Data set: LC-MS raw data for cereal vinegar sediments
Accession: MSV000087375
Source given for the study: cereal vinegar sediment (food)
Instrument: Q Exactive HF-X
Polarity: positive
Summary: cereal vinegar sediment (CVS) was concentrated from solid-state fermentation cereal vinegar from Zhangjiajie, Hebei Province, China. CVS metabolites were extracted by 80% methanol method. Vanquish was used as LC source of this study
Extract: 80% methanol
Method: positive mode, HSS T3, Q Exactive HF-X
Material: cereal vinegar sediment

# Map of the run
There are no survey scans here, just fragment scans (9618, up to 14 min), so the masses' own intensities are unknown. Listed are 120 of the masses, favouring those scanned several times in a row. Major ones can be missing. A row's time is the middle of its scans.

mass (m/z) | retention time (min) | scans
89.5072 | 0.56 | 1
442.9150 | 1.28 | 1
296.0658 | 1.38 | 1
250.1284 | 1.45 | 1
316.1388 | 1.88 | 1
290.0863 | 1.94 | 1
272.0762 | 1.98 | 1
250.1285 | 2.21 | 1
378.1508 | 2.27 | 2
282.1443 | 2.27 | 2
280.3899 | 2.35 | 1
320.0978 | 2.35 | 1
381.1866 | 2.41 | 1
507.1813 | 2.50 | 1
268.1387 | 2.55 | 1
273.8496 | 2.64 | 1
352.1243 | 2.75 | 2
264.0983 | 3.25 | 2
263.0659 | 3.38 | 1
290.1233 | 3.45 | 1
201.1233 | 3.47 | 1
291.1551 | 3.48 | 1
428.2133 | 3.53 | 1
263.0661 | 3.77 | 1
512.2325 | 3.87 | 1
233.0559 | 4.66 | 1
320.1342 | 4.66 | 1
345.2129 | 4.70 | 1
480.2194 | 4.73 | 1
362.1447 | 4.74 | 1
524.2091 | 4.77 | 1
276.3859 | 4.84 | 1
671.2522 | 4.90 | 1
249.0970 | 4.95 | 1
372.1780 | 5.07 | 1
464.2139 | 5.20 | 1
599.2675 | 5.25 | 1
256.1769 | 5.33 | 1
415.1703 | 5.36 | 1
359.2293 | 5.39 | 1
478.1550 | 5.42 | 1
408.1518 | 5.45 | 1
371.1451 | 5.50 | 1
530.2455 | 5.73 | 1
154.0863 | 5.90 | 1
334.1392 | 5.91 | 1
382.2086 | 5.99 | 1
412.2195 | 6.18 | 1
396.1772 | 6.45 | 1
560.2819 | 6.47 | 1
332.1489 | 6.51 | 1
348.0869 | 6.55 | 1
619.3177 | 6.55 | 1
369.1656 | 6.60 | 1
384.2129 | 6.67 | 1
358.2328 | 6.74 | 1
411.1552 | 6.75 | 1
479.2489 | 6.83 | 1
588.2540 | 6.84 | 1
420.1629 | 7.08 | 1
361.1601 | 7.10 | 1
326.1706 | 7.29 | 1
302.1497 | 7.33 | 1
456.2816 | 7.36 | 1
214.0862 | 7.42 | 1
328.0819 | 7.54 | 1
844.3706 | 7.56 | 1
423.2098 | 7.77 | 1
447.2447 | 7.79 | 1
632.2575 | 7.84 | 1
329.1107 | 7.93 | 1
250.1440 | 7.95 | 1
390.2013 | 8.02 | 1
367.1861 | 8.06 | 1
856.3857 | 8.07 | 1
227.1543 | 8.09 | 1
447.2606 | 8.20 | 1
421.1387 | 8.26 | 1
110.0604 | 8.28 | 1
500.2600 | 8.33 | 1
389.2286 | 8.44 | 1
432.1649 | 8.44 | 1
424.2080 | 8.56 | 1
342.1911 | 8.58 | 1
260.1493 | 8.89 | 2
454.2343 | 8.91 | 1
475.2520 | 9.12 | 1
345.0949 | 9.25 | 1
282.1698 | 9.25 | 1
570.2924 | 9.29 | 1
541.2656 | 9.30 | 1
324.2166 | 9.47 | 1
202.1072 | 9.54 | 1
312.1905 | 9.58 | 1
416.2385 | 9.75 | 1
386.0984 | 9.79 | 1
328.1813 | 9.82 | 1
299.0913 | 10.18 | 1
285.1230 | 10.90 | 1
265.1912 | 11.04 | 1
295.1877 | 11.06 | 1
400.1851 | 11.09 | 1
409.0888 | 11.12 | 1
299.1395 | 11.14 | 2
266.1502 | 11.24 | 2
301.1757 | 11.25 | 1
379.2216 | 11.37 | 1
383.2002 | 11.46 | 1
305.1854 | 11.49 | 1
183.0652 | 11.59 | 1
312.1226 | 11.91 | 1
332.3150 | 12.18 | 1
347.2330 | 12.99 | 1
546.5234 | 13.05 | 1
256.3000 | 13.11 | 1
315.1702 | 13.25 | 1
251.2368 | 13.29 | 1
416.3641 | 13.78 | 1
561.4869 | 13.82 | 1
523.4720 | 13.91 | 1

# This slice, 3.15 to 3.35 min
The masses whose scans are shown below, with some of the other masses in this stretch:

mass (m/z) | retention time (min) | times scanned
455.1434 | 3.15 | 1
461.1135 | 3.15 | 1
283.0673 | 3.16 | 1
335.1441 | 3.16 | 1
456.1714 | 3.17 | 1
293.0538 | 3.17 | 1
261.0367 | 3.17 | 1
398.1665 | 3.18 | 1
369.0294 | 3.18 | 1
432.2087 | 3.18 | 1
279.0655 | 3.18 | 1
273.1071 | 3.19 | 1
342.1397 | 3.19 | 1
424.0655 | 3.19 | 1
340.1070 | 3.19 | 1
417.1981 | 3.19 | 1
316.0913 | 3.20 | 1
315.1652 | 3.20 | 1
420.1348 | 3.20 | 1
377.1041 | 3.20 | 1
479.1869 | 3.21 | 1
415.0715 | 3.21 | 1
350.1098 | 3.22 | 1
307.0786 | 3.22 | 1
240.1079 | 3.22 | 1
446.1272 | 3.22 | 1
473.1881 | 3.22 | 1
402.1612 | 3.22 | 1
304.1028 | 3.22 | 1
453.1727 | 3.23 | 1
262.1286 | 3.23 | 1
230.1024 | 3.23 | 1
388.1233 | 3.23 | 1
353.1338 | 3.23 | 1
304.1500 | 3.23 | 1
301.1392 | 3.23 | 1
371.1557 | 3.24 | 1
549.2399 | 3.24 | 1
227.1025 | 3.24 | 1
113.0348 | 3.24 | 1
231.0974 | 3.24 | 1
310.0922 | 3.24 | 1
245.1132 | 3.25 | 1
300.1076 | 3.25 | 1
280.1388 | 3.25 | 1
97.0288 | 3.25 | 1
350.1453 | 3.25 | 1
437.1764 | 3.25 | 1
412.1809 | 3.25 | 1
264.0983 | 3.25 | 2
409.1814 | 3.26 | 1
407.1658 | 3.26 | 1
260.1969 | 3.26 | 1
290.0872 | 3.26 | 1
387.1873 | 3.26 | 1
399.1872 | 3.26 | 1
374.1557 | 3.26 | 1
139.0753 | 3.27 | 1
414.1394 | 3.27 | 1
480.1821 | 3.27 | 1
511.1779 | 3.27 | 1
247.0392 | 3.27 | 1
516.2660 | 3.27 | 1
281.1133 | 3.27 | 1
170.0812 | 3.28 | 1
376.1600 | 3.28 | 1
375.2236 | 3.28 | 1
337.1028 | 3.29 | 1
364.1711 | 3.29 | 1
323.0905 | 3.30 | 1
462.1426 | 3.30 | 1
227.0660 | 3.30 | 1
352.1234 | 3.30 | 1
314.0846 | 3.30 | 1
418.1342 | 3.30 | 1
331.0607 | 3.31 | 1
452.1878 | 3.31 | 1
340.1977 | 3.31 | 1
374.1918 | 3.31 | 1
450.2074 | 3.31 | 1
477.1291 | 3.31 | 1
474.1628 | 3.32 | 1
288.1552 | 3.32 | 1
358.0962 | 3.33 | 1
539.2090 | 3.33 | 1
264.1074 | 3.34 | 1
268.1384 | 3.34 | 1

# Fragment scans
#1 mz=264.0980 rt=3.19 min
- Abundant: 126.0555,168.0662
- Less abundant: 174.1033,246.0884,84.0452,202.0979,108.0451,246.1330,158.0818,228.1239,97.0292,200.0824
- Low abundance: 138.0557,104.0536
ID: Ion formula probably C12H14N3O4+. (p = 0.82).
Peak formulas, by exact mass:
- 84.0452: C4H6NO+
- 97.0292: C5H5O2+
- 108.0451: C6H6NO+
- 126.0555: C6H8NO2+
- 138.0557: C7H8NO2+
- 168.0662: C8H10NO3+
- 174.1033: C10H12N3+
- 200.0824: C11H10N3O+
- 202.0979: C11H12N3O+
- 246.0884: C12H12N3O3+

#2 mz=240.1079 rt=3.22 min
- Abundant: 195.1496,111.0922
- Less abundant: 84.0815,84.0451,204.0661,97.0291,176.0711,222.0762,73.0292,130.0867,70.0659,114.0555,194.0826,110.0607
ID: Ion formula probably C8H18NO7+. A better scan would help confirm this.

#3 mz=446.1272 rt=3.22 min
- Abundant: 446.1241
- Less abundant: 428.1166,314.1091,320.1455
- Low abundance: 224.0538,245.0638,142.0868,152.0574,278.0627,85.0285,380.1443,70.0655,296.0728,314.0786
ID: Small ions: 142.0868 C7H12NO2+, 85.0285 C4H5O2+, 70.0655 C4H8N+.

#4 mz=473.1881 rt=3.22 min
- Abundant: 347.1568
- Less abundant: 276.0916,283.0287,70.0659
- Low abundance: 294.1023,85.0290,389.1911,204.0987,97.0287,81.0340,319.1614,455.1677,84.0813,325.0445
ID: Small ions: 97.0287 C5H5O2+, 85.0290 C4H5O2+, 84.0813 C5H10N+, 81.0340 C5H5O+, 70.0659 C4H8N+. Tentative formulas, best first: C19H29N4O10+ 0.10.

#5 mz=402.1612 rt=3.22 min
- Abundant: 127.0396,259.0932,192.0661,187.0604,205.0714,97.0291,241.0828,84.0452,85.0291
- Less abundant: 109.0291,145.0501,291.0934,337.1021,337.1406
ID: Small ions: 127.0396 C6H7O3+, 109.0291 C6H5O2+, 97.0291 C5H5O2+, 85.0291 C4H5O2+, 84.0452 C4H6NO+.

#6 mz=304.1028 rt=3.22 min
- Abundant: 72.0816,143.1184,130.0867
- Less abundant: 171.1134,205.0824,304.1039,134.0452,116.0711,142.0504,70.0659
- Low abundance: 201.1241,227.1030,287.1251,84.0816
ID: Precursor loses C6H10O5 to 142.0504. Small ions: 142.0504 C6H8NO3+, 130.0867 C6H12NO2+, 116.0711 C5H10NO2+, 84.0816 C5H10N+, 72.0816 C4H10N+, 70.0659 C4H8N+.

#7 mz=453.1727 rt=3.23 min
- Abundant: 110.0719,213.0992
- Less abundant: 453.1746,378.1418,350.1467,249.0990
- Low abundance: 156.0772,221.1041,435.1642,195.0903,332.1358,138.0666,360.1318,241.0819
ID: Likely formula C18H24N6O8 ([M+H]+, ion C18H25N6O8+). (p = 0.93). Likely class: Polypeptides.
Peak formulas, by exact mass:
- 110.0719: C5H8N3+
- 156.0772: C6H10N3O2+
- 213.0992: C8H13N4O3+
- 221.1041: C10H13N4O2+
- 350.1467: C15H20N5O5+
- 378.1418: C16H20N5O6+
- 435.1642: C18H23N6O7+
- 453.1746: C18H25N6O8+ (precursor)
Chance of each structure:
- O=C(O)CCC(NC(=O)C1CCC(=O)N1)C(=O)NC(Cc1cnc[nH]1)C(=O)NCC(=O)O as [M+H]+ (in silico) 0.17
- NC(CCC(=O)O)C(=O)NC(CCC(=O)O)C(=O)NC(Cc1cnc[nH]1)C(=O)NCC(=O)O as [M+H-H2O]+ (in silico) 0.03
- not listed 0.80

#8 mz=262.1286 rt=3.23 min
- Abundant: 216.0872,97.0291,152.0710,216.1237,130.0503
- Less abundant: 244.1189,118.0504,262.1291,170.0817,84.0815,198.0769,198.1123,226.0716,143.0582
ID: The ion is C11H20NO6+. (p = 1.00). Likely class: Carboxylic acids and derivatives.
Peak formulas, by exact mass:
- 84.0815: C5H10N+
- 97.0291: C5H5O2+
- 118.0504: C4H8NO3+
- 130.0503: C5H8NO3+
- 152.0710: C8H10NO2+
- 170.0817: C8H12NO3+
- 198.0769: C9H12NO4+
- 216.0872: C9H14NO5+
- 216.1237: C10H18NO4+
- 244.1189: C11H18NO5+
- 262.1291: C11H20NO6+ (precursor)

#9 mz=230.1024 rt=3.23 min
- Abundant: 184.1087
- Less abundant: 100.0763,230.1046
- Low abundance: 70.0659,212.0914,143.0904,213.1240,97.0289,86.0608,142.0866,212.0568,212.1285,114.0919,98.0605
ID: Ion formula probably C10H16NO5+. This ion alone may not settle the call.

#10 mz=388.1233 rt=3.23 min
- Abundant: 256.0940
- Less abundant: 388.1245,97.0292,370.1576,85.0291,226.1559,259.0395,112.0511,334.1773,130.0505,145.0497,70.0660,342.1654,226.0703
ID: Small ions: 130.0505 C5H8NO3+, 112.0511 C4H6N3O+, 97.0292 C5H5O2+, 85.0291 C4H5O2+, 70.0660 C4H8N+.

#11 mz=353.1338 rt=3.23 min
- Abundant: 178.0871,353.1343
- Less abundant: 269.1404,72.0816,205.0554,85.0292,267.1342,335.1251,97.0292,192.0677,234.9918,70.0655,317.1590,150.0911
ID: Precursor loses H2O to 335.1251, C3H2O3 to 267.1342. Tentative formulas, best first: C16H21N2O7+ 0.66. The first would be C16H20N2O7 as [M+H]+. Under C16H21N2O7+: peaks explained: 335.1251 C16H19N2O6+, 269.1404 C14H21O5+, 267.1342 C13H19N2O4+, 178.0871 C10H12NO2+, 150.0911 C9H12NO+, 97.0292 C5H5O2+, 85.0292 C4H5O2+, 72.0816 C4H10N+, 70.0655 C4H8N+.

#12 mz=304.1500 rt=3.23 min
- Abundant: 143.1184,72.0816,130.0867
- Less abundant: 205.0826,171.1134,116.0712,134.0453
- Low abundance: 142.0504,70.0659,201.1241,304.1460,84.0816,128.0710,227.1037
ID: Likely formula C12H21N3O6 ([M+H]+, ion C12H22N3O6+). (p = 1.00).
Peak formulas, by exact mass:
- 70.0659: C4H8N+
- 72.0816: C4H10N+
- 84.0816: C5H10N+
- 116.0712: C5H10NO2+
- 128.0710: C6H10NO2+
- 130.0867: C6H12NO2+
- 134.0453: C4H8NO4+
- 142.0504: C6H8NO3+
- 143.1184: C7H15N2O+
- 171.1134: C8H15N2O2+
- 201.1241: C9H17N2O3+
- 205.0826: C7H13N2O5+
- 227.1037: C10H15N2O4+

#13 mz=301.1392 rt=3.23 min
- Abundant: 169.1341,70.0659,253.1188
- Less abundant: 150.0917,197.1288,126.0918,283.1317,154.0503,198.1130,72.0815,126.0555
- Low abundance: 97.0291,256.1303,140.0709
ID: The ion is C13H21N2O6+. (p = 0.97).
Peak formulas, by exact mass:
- 70.0659: C4H8N+
- 72.0815: C4H10N+
- 97.0291: C5H5O2+
- 126.0555: C6H8NO2+
- 126.0918: C7H12NO+
- 140.0709: C7H10NO2+
- 150.0917: C9H12NO+
- 154.0503: C7H8NO3+
- 169.1341: C9H17N2O+
- 197.1288: C10H17N2O2+
- 198.1130: C10H16NO3+
- 253.1188: C12H17N2O4+

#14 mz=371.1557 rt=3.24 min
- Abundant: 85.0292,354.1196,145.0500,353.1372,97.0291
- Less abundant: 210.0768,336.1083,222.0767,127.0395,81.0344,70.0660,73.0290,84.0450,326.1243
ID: Small ions: 127.0395 C6H7O3+, 97.0291 C5H5O2+, 85.0292 C4H5O2+, 84.0450 C4H6NO+, 81.0344 C5H5O+, 73.0290 C3H5O2+, 70.0660 C4H8N+. Tentative formulas, best first: C15H23N4O7+ 0.48.

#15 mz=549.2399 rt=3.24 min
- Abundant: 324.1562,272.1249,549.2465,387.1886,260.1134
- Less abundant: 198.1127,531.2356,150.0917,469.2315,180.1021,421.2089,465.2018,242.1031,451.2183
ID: Precursor loses C6H10O5 to 387.1886. Small ions: 150.0917 C9H12NO+. Tentative formulas, best first: C22H37N4O12+ 0.25.

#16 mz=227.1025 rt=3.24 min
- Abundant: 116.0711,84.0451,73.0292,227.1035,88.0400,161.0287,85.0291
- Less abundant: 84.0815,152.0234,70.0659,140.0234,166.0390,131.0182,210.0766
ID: The ion is C10H15N2O4+. (p = 0.99). Likely class: Carboxylic acids and derivatives. Possibly formed in the source.
Peak formulas, by exact mass:
- 70.0659: C4H8N+
- 73.0292: C3H5O2+
- 84.0451: C4H6NO+
- 84.0815: C5H10N+
- 85.0291: C4H5O2+
- 88.0400: C3H6NO2+
- 116.0711: C5H10NO2+
- 166.0390: C7H6N2O3+•
- 210.0766: C10H12NO4+
- 227.1035: C10H15N2O4+ (precursor)

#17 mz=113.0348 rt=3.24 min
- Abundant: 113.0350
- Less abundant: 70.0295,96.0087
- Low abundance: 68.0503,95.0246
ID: The ion is C4H5N2O2+. (p = 1.00). Likely class: Diazines.
Peak formulas, by exact mass:
- 70.0295: C3H4NO+
- 95.0246: C4H3N2O+
- 96.0087: C4H2NO2+
- 113.0350: C4H5N2O2+ (precursor)

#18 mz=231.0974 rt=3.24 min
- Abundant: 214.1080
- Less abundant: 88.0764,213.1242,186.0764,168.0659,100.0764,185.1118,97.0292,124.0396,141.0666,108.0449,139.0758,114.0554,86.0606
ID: Ion formula probably C9H15N2O5+. This ion alone may not settle the call. (p = 0.54).
Peak formulas, by exact mass:
- 86.0606: C4H8NO+
- 88.0764: C4H10NO+
- 97.0292: C5H5O2+
- 100.0764: C5H10NO+
- 108.0449: C6H6NO+
- 114.0554: C5H8NO2+
- 124.0396: C6H6NO2+
- 139.0758: C8H11O2+
- 141.0666: C6H9N2O2+
- 168.0659: C8H10NO3+
- 186.0764: C8H12NO4+

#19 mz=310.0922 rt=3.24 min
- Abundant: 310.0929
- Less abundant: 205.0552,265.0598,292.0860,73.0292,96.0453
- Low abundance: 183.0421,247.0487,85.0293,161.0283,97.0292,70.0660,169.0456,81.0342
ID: Ion formula probably C14H16NO7+.

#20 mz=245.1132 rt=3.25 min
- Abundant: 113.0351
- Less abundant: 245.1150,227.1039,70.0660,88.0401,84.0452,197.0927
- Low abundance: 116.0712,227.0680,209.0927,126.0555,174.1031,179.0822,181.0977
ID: The ion is C10H17N2O5+. A better scan would help confirm this. (p = 0.96).
Peak formulas, by exact mass:
- 70.0660: C4H8N+
- 84.0452: C4H6NO+
- 88.0401: C3H6NO2+
- 113.0351: C4H5N2O2+
- 116.0712: C5H10NO2+
- 126.0555: C6H8NO2+
- 179.0822: C9H11N2O2+
- 181.0977: C9H13N2O2+
- 197.0927: C9H13N2O3+
- 209.0927: C10H13N2O3+
- 227.1039: C10H15N2O4+
- 245.1150: C10H17N2O5+ (precursor)

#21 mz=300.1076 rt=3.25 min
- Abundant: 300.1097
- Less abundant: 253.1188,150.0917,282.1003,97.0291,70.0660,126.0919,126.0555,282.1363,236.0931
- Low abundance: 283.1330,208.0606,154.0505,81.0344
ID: Ion formula probably C13H18NO7+. (p = 0.82).
Peak formulas, by exact mass:
- 70.0660: C4H8N+
- 81.0344: C5H5O+
- 97.0291: C5H5O2+
- 126.0555: C6H8NO2+
- 126.0919: C7H12NO+
- 150.0917: C9H12NO+
- 154.0505: C7H8NO3+
- 208.0606: C10H10NO4+
- 236.0931: C12H14NO4+
- 300.1097: C13H18NO7+ (precursor)

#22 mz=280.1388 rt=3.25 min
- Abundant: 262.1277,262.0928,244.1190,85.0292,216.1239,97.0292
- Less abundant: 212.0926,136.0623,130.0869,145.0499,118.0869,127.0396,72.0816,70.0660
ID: Likely formula C11H21NO7 ([M+H]+, ion C11H22NO7+). (p = 0.73).
Peak formulas, by exact mass:
- 70.0660: C4H8N+
- 72.0816: C4H10N+
- 85.0292: C4H5O2+
- 97.0292: C5H5O2+
- 118.0869: C5H12NO2+
- 127.0396: C6H7O3+
- 130.0869: C6H12NO2+
- 145.0499: C6H9O4+
- 212.0926: C10H14NO4+
- 216.1239: C10H18NO4+
- 244.1190: C11H18NO5+

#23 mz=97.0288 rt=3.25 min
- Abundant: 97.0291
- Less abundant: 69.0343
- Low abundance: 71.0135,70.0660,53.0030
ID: The ion is C5H5O2+. (p = 0.98).
Peak formulas, by exact mass:
- 53.0030: C3HO+
- 69.0343: C4H5O+
- 71.0135: C3H3O2+
- 97.0291: C5H5O2+ (precursor)
Chance of each structure for C5H6O3 [M+H-H2O]+:
- 2-hydroxyethyl prop-2-ynoate, C#CC(=O)OCCO 0.28
- 2,3-dihydro-1,4-dioxepin-5-one, O=C1C=COCCO1 0.08
- ethenyl (E)-3-hydroxyprop-2-enoate, C=COC(=O)C=CO 0.06
- 3-methylidene-1,4-dioxan-2-one, C=C1OCCOC1=O 0.05
- methoxymethyl prop-2-ynoate, C#CC(=O)OCOC 0.03
- not listed 0.50

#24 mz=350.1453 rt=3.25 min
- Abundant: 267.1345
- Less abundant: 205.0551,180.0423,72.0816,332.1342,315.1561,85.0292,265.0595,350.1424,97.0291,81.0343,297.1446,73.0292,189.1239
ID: Small ions: 97.0291 C5H5O2+, 85.0292 C4H5O2+, 81.0343 C5H5O+, 73.0292 C3H5O2+, 72.0816 C4H10N+.

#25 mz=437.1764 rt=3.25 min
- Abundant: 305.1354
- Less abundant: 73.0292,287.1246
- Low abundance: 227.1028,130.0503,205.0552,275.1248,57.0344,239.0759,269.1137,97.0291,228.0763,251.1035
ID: Likely formula C17H28N2O11 ([M+H]+, ion C17H29N2O11+). (p = 0.70).
Peak formulas, by exact mass:
- 57.0344: C3H5O+
- 73.0292: C3H5O2+
- 97.0291: C5H5O2+
- 130.0503: C5H8NO3+
- 227.1028: C10H15N2O4+
- 269.1137: C12H17N2O5+
- 275.1248: C11H19N2O6+
- 287.1246: C12H19N2O6+
- 305.1354: C12H21N2O7+

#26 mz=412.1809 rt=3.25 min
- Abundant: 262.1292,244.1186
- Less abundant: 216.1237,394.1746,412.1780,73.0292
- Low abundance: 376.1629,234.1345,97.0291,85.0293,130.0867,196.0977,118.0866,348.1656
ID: Likely formula C16H29NO11 ([M+H]+, ion C16H30NO11+). (p = 0.95). Likely class: Carboxylic acids and derivatives.
Peak formulas, by exact mass:
- 73.0292: C3H5O2+
- 85.0293: C4H5O2+
- 97.0291: C5H5O2+
- 118.0866: C5H12NO2+
- 130.0867: C6H12NO2+
- 196.0977: C10H14NO3+
- 216.1237: C10H18NO4+
- 234.1345: C10H20NO5+
- 244.1186: C11H18NO5+
- 262.1292: C11H20NO6+
- 348.1656: C15H26NO8+
- 376.1629: C16H26NO9+

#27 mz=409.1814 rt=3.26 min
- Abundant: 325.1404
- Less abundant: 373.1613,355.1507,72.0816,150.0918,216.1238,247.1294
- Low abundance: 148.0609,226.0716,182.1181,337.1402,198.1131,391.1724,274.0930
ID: Likely formula C16H28N2O10 ([M+H]+, ion C16H29N2O10+). (p = 0.96). Likely class: Carboxylic acids and derivatives.
Peak formulas, by exact mass:
- 72.0816: C4H10N+
- 148.0609: C5H10NO4+
- 150.0918: C9H12NO+
- 182.1181: C10H16NO2+
- 198.1131: C10H16NO3+
- 216.1238: C10H18NO4+
- 247.1294: C10H19N2O5+
- 274.0930: C11H16NO7+
- 325.1404: C15H21N2O6+
- 337.1402: C16H21N2O6+
- 355.1507: C16H23N2O7+
- 373.1613: C16H25N2O8+
- 391.1724: C16H27N2O9+
Chance of each structure for C16H28N2O10 [M+H]+:
- N-(1-deoxyfructos-1-yl)-valyl-glutamate, CC(C)C(NCC1(O)OCC(O)C(O)C1O)C(=O)NC(CCC(=O)O)C(=O)O 0.11
- N-(1-deoxyfructos-1-yl)-isoleucyl-aspartate, CCC(C)C(NCC1(O)OCC(O)C(O)C1O)C(=O)NC(CC(=O)O)C(=O)O 0.03
- CC(C)C(NCC(=O)C(O)C(O)C(O)CO)C(=O)NC(CCC(=O)O)C(=O)O (in silico) 0.03
- not listed 0.83

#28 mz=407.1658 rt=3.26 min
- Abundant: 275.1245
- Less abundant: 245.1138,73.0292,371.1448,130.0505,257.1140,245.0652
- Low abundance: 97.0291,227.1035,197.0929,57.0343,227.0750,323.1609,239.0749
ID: Likely formula C16H26N2O10 ([M+H]+, ion C16H27N2O10+). (p = 0.97).
Peak formulas, by exact mass:
- 57.0343: C3H5O+
- 73.0292: C3H5O2+
- 97.0291: C5H5O2+
- 130.0505: C5H8NO3+
- 197.0929: C9H13N2O3+
- 227.1035: C10H15N2O4+
- 245.1138: C10H17N2O5+
- 257.1140: C11H17N2O5+
- 275.1245: C11H19N2O6+

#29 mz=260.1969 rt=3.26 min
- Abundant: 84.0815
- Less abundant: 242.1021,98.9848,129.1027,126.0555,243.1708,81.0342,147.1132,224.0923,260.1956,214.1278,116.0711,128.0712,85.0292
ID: Likely formula C12H25N3O3 ([M+H]+, ion C12H26N3O3+). (p = 0.98). Likely class: Carboxylic acids and derivatives.
Peak formulas, by exact mass:
- 81.0342: C5H5O+
- 84.0815: C5H10N+
- 85.0292: C4H5O2+
- 116.0711: C5H10NO2+
- 126.0555: C6H8NO2+
- 128.0712: C6H10NO2+
- 129.1027: C6H13N2O+
- 147.1132: C6H15N2O2+
- 243.1708: C12H23N2O3+
- 260.1956: C12H26N3O3+ (precursor)

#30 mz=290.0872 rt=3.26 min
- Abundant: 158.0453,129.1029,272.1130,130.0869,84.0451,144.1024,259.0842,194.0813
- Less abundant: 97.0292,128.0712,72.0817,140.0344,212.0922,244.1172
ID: Precursor loses C5H8O4 to 158.0453. Small ions: 144.1024 C7H14NO2+, 140.0344 C6H6NO3+, 130.0869 C6H12NO2+, 128.0712 C6H10NO2+, 97.0292 C5H5O2+, 84.0451 C4H6NO+, 72.0817 C4H10N+.

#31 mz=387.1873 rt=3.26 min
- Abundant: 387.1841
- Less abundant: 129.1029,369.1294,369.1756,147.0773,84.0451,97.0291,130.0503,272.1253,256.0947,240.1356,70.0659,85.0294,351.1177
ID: Small ions: 147.0773 C5H11N2O3+, 130.0503 C5H8NO3+, 129.1029 C6H13N2O+, 97.0291 C5H5O2+, 85.0294 C4H5O2+, 84.0451 C4H6NO+, 70.0659 C4H8N+.

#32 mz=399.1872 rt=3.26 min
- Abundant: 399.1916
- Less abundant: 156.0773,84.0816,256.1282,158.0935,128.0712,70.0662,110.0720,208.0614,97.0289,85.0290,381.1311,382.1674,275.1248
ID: Ion formula probably C17H27N4O7+. (p = 0.57).
Peak formulas, by exact mass:
- 70.0662: C4H8N+
- 84.0816: C5H10N+
- 85.0290: C4H5O2+
- 97.0289: C5H5O2+
- 110.0720: C5H8N3+
- 128.0712: C6H10NO2+
- 156.0773: C6H10N3O2+
- 158.0935: C6H12N3O2+
- 208.0614: C10H10NO4+
- 275.1248: C11H19N2O6+
- 399.1916: C17H27N4O7+ (precursor)

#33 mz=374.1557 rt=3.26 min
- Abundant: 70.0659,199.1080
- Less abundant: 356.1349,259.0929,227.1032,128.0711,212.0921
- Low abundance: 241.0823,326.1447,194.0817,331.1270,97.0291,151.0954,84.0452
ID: Small ions: 128.0711 C6H10NO2+, 97.0291 C5H5O2+, 70.0659 C4H8N+.

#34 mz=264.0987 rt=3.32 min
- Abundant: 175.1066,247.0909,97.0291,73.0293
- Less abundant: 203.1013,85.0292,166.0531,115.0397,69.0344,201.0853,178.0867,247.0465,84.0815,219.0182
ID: Ion formula probably C12H14N3O4+. A better scan would help confirm this. (p = 0.75).
Peak formulas, by exact mass:
- 69.0344: C4H5O+
- 73.0293: C3H5O2+
- 84.0815: C5H10N+
- 85.0292: C4H5O2+
- 97.0291: C5H5O2+
- 115.0397: C5H7O3+
- 166.0531: C11H6N2+•
- 178.0867: C10H12NO2+

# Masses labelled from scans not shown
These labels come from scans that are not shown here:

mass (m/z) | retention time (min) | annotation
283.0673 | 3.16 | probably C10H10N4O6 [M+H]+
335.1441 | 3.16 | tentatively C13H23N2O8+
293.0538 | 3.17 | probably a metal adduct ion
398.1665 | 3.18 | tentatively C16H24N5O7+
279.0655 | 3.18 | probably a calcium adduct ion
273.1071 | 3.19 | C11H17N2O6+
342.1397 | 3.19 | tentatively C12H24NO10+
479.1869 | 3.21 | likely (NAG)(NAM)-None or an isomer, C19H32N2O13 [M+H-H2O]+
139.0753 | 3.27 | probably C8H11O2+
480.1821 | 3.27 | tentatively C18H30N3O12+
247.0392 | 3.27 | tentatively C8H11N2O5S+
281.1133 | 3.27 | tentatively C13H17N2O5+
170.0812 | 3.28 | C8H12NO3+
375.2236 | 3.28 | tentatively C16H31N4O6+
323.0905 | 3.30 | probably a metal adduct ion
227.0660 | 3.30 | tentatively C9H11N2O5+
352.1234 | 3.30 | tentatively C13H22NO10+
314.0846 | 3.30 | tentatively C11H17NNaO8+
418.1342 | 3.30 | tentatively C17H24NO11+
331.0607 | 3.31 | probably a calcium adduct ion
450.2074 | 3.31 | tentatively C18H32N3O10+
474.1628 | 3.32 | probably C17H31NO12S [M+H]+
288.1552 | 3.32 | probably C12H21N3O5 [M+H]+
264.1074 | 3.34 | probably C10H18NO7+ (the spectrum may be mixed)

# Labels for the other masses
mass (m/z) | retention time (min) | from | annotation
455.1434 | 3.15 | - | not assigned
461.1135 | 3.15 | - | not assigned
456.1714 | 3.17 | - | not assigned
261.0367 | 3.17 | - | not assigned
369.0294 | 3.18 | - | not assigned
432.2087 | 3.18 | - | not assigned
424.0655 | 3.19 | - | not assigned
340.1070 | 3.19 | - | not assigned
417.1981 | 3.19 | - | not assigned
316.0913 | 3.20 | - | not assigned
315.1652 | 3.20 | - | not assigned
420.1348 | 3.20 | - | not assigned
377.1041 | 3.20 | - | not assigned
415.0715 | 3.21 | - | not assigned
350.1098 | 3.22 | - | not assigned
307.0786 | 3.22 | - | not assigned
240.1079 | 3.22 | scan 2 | tentatively C8H18NO7+
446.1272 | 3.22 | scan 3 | not assigned
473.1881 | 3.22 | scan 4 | not assigned
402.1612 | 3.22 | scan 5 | not assigned
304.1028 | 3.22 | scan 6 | not assigned
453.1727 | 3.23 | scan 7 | probably C18H24N6O8 [M+H]+
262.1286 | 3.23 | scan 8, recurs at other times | C11H20NO6+ (perhaps background, or a peak's tail)
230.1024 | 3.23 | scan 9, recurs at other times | tentatively C10H16NO5+ (perhaps background, or a peak's tail)
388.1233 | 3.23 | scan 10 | not assigned
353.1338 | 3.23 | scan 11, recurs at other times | not assigned (perhaps background, or a peak's tail)
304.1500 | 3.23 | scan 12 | probably C12H21N3O6 [M+H]+
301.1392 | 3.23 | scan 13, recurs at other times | C13H21N2O6+ (perhaps background, or a peak's tail)
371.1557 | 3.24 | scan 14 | not assigned
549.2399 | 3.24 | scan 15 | not assigned
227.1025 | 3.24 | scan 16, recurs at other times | C10H15N2O4+ (perhaps background, or a peak's tail)
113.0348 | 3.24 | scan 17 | C4H5N2O2+
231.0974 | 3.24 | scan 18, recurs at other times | tentatively C9H15N2O5+ (perhaps background, or a peak's tail)
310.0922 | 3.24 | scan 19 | tentatively C14H16NO7+
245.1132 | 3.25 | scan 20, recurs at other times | probably C10H17N2O5+ (perhaps background, or a peak's tail)
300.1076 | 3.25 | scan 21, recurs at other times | tentatively C13H18NO7+ (perhaps background, or a peak's tail)
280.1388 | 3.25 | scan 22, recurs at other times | probably C11H21NO7 [M+H]+ (perhaps background, or a peak's tail)
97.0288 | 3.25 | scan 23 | C5H5O2+
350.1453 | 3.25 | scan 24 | not assigned
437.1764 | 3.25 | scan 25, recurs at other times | probably C17H28N2O11 [M+H]+ (perhaps background, or a peak's tail)
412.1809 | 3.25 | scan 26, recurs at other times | probably C16H29NO11 [M+H]+ (perhaps background, or a peak's tail)
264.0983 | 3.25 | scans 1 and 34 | tentatively C12H14N3O4+
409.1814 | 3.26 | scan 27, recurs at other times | probably C16H28N2O10 [M+H]+ (perhaps background, or a peak's tail)
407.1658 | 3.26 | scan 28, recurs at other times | probably C16H26N2O10 [M+H]+ (perhaps background, or a peak's tail)
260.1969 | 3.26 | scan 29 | probably C12H25N3O3 [M+H]+
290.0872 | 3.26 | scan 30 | not assigned
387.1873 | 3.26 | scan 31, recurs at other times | not assigned (perhaps background, or a peak's tail)
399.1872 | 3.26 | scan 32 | tentatively C17H27N4O7+
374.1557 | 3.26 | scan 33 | not assigned
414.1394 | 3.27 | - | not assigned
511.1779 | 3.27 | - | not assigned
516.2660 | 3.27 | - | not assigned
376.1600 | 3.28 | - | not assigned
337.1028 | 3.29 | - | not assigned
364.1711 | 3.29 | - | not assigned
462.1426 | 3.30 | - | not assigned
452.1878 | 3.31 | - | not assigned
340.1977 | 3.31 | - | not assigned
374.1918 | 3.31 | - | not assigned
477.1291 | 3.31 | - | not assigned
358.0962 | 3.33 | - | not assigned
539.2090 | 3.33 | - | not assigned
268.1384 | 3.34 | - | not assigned